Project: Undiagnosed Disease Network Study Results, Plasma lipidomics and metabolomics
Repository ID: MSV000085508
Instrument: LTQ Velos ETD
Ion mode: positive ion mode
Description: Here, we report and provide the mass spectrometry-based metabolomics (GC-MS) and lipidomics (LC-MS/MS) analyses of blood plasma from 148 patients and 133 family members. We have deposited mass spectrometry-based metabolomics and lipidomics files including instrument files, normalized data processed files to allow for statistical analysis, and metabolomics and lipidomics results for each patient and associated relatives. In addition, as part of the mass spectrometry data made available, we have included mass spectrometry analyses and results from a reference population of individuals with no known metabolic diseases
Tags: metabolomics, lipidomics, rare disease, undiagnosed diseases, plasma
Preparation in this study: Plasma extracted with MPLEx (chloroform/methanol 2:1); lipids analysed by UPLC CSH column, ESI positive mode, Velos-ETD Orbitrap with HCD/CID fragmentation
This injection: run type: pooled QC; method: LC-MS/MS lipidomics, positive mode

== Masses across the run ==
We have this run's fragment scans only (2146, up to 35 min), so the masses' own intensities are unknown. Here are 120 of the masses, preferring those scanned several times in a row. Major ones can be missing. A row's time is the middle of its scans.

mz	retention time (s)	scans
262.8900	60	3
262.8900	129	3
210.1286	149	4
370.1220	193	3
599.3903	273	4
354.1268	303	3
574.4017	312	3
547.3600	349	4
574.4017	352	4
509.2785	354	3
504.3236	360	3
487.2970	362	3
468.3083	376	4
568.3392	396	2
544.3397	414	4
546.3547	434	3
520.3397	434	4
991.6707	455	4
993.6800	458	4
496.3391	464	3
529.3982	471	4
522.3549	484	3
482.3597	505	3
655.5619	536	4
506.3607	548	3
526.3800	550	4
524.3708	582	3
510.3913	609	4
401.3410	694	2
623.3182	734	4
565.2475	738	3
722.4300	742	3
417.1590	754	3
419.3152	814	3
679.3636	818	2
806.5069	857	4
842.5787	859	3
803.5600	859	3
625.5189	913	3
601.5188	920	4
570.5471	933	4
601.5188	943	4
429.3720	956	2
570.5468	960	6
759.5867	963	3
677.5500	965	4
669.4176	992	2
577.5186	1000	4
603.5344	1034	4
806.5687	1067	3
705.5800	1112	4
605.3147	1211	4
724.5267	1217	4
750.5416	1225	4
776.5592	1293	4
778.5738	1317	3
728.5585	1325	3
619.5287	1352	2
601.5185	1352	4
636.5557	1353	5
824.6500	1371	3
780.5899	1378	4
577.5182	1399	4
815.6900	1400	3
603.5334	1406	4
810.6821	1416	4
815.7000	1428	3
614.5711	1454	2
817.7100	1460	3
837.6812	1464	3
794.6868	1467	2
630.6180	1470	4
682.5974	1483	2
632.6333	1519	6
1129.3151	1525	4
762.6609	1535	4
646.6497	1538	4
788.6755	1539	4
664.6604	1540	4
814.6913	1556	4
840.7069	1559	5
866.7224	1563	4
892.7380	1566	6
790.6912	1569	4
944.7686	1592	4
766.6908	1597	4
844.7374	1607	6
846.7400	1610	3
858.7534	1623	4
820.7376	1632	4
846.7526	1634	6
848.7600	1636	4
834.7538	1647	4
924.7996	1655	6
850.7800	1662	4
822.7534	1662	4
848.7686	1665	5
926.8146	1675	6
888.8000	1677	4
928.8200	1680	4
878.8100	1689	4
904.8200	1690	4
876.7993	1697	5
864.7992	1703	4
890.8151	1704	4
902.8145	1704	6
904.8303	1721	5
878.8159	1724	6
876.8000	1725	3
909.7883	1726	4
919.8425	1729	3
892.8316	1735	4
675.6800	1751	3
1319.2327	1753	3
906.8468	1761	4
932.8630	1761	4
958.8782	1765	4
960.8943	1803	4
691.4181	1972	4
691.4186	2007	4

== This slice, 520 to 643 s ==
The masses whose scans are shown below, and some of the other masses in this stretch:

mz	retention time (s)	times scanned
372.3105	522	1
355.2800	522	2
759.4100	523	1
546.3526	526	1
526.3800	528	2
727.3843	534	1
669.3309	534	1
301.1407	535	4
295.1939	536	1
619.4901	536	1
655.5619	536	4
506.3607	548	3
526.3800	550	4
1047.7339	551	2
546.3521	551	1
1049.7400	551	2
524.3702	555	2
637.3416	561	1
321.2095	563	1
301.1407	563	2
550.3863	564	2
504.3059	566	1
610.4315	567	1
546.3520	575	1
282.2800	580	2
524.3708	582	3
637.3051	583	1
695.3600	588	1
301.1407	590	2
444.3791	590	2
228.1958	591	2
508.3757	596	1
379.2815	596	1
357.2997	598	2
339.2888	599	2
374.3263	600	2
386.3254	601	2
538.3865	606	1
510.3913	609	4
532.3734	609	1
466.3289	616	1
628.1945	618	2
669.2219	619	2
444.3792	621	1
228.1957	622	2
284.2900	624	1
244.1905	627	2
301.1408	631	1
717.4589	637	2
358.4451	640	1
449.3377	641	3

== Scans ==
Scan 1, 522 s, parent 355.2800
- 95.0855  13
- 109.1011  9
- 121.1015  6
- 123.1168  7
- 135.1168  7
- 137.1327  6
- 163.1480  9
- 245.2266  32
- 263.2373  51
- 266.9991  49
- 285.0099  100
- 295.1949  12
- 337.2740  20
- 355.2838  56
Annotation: Reads as siloxane background ion. Confidence 0.95.

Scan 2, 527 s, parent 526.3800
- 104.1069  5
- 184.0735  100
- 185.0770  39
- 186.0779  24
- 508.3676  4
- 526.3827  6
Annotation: Best ion formula, uncertain: C26H55NO7P+. The selected precursor is its M+2 isotope peak. Confidence 0.87.

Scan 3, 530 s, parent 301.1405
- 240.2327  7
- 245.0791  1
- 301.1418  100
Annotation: Best ion formula, uncertain: C16H22NaO4+. This scan alone may not settle the call.

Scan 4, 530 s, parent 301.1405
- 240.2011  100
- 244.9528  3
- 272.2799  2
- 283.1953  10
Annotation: Best ion formula, uncertain: C16H22NaO4+. This scan alone may not settle the call. Much of the strong signal is not assigned to this ion.

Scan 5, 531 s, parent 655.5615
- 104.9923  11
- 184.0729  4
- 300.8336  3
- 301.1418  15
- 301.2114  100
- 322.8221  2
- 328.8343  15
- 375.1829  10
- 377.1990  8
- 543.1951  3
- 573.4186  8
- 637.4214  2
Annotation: Best ion formula, uncertain: C38H75N2O6+. This scan alone may not settle the call. Confidence 0.74.
Peak assignments: 301.2114 = C15H29N2O4+

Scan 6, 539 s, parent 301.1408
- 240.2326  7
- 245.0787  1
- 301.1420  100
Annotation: Best ion formula, uncertain: C16H22NaO4+. This scan alone may not settle the call.

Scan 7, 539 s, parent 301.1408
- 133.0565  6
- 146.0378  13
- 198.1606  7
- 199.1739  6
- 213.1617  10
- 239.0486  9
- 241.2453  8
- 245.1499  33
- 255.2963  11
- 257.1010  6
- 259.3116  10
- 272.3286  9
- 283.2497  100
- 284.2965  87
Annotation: Best ion formula, uncertain: C16H22NaO4+. This scan alone may not settle the call. Much of the strong signal is not assigned to this ion.

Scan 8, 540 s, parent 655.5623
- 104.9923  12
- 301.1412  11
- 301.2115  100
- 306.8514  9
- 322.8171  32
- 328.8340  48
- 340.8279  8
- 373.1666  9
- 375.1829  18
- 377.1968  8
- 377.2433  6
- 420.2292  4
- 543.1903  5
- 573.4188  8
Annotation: Best ion formula, uncertain: C38H75N2O6+. This scan alone may not settle the call. Confidence 0.73.
Peak assignments: 301.2115 = C15H29N2O4+

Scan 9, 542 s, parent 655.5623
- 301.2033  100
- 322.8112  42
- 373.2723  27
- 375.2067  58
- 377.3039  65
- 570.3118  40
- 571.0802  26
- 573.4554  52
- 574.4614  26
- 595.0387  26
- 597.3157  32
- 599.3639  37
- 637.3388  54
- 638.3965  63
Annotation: Best ion formula, uncertain: C38H75N2O6+. This scan alone may not settle the call.

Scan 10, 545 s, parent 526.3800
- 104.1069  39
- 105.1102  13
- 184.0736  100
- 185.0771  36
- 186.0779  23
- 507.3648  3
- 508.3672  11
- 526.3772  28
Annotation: Best ion formula, uncertain: C26H55NO7P+. The selected precursor is its M+2 isotope peak. Confidence 0.80.

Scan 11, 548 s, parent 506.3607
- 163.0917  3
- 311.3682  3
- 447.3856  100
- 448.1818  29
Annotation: The ion is C26H53NO6P+. This scan alone may not settle the call. Much of the strong signal is not assigned to this ion.

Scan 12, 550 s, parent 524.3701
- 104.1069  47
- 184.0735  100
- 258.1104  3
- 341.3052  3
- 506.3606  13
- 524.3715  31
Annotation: lysophosphatidylcholine; LPC 18:0; C26H54NO7P; [M+H]+.
Peak assignments: 524.3715 = C26H55NO7P+ precursor; 506.3606 = C26H53NO6P+; 184.0735 = C5H15NO4P+; 104.1069 = C5H14NO+

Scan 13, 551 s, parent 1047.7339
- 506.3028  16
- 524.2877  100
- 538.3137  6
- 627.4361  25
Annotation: Appears at about the same time as scan 12, and the two masses fit one molecule, C26H54NO7P, as [M+H]+ there and [2M+H]+ here. That would make the ion C52H109N2O14P2+.

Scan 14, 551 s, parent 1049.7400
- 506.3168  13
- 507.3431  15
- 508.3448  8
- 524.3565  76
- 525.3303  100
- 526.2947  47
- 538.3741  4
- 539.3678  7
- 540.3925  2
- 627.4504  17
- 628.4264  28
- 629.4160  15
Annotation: Best ion formula, uncertain: C52H109N2O14P2+. The selected precursor is its M+2 isotope peak.

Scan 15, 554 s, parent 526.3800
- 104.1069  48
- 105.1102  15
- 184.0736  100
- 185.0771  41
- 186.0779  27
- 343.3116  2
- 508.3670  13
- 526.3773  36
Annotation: Best ion formula, uncertain: C26H55NO7P+. The selected precursor is its M+2 isotope peak. Confidence 0.84.

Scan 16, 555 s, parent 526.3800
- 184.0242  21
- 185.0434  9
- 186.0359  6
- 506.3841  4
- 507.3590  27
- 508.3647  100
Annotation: Best ion formula, uncertain: C26H55NO7P+. The selected precursor is its M+2 isotope peak.

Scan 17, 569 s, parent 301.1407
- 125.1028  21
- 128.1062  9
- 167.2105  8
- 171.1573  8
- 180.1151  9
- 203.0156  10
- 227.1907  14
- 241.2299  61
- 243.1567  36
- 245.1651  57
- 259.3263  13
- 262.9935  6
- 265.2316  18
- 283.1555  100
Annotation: Best ion formula, uncertain: C16H22NaO4+. This scan alone may not settle the call.

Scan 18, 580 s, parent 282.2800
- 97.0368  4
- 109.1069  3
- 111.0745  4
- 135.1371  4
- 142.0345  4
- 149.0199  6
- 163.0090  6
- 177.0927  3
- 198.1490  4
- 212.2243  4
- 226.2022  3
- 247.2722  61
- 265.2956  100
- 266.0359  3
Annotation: Best ion formula, uncertain: C18H36NO+. This scan alone may not settle the call. Much of the strong signal is not assigned to this ion.

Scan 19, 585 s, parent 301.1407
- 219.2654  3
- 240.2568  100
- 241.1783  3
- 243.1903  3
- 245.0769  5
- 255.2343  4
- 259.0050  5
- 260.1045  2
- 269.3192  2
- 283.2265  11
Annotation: Best ion formula, uncertain: C16H22NaO4+. This scan alone may not settle the call. Much of the strong signal is not assigned to this ion.

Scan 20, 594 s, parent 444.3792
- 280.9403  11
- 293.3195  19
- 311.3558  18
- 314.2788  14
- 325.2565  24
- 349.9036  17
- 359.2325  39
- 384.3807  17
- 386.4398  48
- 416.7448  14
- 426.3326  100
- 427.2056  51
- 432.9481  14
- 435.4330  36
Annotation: Reads as siloxane background ion. This scan alone may not settle the call. Confidence 0.93.

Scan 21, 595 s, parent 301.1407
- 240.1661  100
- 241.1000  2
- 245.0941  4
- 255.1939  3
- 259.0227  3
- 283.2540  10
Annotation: Best ion formula, uncertain: C16H22NaO4+. This scan alone may not settle the call. Much of the strong signal is not assigned to this ion.

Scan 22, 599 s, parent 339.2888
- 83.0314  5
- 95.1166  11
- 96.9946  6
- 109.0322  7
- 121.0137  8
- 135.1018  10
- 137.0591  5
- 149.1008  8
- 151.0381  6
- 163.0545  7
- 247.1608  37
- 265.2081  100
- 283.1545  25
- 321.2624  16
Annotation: The ion is C21H39O3+. This scan alone may not settle the call. Much of the strong signal is not assigned to this ion.

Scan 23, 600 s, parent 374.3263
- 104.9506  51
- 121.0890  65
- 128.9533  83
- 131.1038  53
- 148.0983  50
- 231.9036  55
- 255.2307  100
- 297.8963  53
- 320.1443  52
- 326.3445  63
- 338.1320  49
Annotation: Best ion formula, uncertain: C21H44NO4+. This scan alone may not settle the call.

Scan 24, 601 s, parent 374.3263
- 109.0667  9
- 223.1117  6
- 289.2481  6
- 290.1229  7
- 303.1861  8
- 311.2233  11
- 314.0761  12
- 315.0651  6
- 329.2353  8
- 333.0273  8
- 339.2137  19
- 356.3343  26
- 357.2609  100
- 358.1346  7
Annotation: Best ion formula, uncertain: C21H44NO4+. This scan alone may not settle the call. Much of the strong signal is not assigned to this ion.

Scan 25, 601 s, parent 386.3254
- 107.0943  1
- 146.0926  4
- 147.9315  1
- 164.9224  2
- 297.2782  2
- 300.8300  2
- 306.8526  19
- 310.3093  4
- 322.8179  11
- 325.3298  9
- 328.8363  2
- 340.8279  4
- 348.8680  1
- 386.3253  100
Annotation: Best ion formula, uncertain: C22H44NO4+. This scan alone may not settle the call.

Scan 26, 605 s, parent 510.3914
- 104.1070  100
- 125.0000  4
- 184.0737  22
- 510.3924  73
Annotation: Probably LPC O-18:0, C26H56NO6P, as [M+H]+. Confidence 0.76.
Peak assignments: 510.3924 = C26H57NO6P+ precursor; 184.0737 = C5H15NO4P+; 125.0000 = C2H6O4P+; 104.1070 = C5H14NO+

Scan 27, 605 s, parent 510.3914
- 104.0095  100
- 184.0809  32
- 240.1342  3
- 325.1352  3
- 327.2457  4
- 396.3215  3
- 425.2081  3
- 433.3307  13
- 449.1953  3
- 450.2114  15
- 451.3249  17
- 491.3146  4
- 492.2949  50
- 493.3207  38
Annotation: Best ion formula, uncertain: C26H57NO6P+. This scan alone may not settle the call.

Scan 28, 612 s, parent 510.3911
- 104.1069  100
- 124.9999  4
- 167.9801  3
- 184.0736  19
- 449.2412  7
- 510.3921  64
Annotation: Probably LPC O-18:0, C26H56NO6P, as [M+H]+. Confidence 0.75.
Peak assignments: 510.3921 = C26H57NO6P+ precursor; 184.0736 = C5H15NO4P+; 124.9999 = C2H6O4P+; 104.1069 = C5H14NO+

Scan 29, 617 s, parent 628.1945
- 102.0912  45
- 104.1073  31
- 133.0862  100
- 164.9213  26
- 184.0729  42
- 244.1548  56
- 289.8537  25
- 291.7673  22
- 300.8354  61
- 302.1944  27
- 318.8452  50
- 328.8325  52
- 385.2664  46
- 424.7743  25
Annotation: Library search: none. No confident formula. Small ions: 133.0862 C6H13O3+, 104.1073 C5H14NO+, 102.0912 C5H12NO+. Possible markers: 133.0862 (polyethylene glycol unit), 104.1073 (choline).

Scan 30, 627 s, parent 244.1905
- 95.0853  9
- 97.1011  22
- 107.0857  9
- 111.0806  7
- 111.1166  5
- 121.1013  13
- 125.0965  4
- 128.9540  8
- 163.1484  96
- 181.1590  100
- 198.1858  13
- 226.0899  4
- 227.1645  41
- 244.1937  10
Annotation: The ion is C13H26NO3+. Confidence 1.00.
Peak assignments: 244.1937 = C13H26NO3+ precursor; 227.1645 = C13H23O3+; 198.1858 = C12H24NO+; 181.1590 = C12H21O+; 163.1484 = C12H19+; 125.0965 = C8H13O+; 121.1013 = C9H13+; 111.1166 = C8H15+; 111.0806 = C7H11O+; 107.0857 = C8H11+; 97.1011 = C7H13+; 95.0853 = C7H11+

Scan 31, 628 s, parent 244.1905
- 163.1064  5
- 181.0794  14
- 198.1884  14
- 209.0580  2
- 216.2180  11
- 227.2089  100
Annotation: Best ion formula, uncertain: C13H26NO3+. Much of the strong signal is not assigned to this ion.

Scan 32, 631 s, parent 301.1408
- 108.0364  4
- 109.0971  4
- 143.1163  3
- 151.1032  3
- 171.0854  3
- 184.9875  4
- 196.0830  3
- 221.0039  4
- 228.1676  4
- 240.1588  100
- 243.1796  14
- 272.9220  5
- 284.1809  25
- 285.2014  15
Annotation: The ion is C16H22NaO4+. Another ion of the same compound would help confirm this. Much of the strong signal is not assigned to this ion.

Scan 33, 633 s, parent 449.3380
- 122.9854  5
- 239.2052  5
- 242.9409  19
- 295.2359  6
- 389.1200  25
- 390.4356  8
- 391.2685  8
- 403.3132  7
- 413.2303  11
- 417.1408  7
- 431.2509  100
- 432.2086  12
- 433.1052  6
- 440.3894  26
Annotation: Best ion formula, uncertain: C26H45N2O4+. This scan alone may not settle the call. Much of the strong signal is not assigned to this ion.

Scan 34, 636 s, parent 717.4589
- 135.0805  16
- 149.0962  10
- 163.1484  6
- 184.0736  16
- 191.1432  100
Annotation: Likely Antioxidant TH-1790, Cc1cc(C(C)(C)C)c(O)c(C)c1Cn1c(=O)n(Cc2c(C)cc(C(C)(C)C)c(O)c2C)c(=O)n(Cc2c(C)cc(C(C)(C)C)c(O)c2C)c1=O (C42H57N3O6, [M+NH4]+). Confidence 0.82.
Ranked candidates for C42H57N3O6 [M+NH4]+: Antioxidant TH-1790, Cc1cc(C(C)(C)C)c(O)c(C)c1Cn1c(=O)n(Cc2c(C)cc(C(C)(C)C)c(O)c2C)c(=O)n(Cc2c(C)cc(C(C)(C)C)c(O)c2C)c1=O (0.82); not listed (0.18)
Peak assignments: 191.1432 = C13H19O+; 163.1484 = C12H19+; 149.0962 = C10H13O+; 135.0805 = C9H11O+

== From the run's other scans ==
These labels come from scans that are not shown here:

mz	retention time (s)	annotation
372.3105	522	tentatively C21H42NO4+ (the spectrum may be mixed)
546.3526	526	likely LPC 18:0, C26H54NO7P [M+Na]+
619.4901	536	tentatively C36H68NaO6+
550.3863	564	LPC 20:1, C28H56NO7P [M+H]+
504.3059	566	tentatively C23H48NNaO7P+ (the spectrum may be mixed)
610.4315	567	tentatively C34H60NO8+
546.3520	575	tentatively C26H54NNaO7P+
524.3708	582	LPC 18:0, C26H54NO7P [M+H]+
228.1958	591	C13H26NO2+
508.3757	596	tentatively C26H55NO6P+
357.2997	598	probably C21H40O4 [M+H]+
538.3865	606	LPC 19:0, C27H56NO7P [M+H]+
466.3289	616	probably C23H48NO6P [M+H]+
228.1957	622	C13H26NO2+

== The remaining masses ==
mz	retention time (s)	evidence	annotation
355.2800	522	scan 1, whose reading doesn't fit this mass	unassigned
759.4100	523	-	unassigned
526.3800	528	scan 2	perhaps an isotope peak of C26H55NO7P+
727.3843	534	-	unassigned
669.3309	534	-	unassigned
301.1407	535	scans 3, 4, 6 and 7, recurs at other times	tentatively C16H22NaO4+ (perhaps background, or a peak's tail)
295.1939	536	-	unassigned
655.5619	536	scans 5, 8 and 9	tentatively C38H75N2O6+
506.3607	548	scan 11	probably C26H53NO6P+ (the spectrum may be mixed)
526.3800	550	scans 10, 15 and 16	perhaps an isotope peak of C26H55NO7P+
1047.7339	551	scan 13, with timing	probably [2M+H]+ of the molecule that gives 524.3702 (LPC 18:0)
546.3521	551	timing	probably [M+Na]+ of the molecule that gives 524.3702 (LPC 18:0)
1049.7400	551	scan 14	perhaps an isotope peak of C52H109N2O14P2+
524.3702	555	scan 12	LPC 18:0, C26H54NO7P [M+H]+
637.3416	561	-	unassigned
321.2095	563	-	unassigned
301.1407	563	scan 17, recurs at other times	tentatively C16H22NaO4+ (perhaps background, or a peak's tail)
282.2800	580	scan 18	tentatively C18H36NO+ (the spectrum may be mixed)
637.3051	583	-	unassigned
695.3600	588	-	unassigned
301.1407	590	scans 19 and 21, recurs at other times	tentatively C16H22NaO4+ (the spectrum may be mixed) (perhaps background, or a peak's tail)
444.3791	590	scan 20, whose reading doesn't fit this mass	unassigned
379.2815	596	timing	probably [M+Na]+ of the molecule that gives 357.2997 (C21H40O4)
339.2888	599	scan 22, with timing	probably [M+H-H2O]+ of the molecule that gives 357.2997 (C21H40O4)
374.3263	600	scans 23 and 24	tentatively C21H44NO4+
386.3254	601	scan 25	tentatively C22H44NO4+
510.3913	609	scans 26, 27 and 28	likely LPC O-18:0, C26H56NO6P [M+H]+
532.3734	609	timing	probably [M+Na]+ of the molecule that gives 510.3913 (likely LPC O-18:0)
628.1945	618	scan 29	unassigned
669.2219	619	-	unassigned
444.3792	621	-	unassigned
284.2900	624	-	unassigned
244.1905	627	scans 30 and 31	C13H26NO3+
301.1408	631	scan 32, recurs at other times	probably C16H22NaO4+ (the spectrum may be mixed) (perhaps background, or a peak's tail)
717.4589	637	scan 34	likely Antioxidant TH-1790, C42H57N3O6 [M+NH4]+, usually a lab contaminant
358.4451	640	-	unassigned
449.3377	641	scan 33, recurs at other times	tentatively C26H45N2O4+ (the spectrum may be mixed) (perhaps background, or a peak's tail)

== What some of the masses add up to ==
- At 555 s, 3 masses probably come from one molecule, LPC 18:0 (C26H54NO7P): 524.3702 [M+H]+, 546.3521 [M+Na]+ and 1047.7339 [2M+H]+.
- At 598 s, 3 masses probably come from one molecule, C21H40O4: 357.2997 [M+H]+, 379.2815 [M+Na]+ and 339.2888 [M+H-H2O]+.
- At 609 s, 2 masses probably come from one molecule, likely LPC O-18:0 (C26H56NO6P): 510.3913 [M+H]+ and 532.3734 [M+Na]+.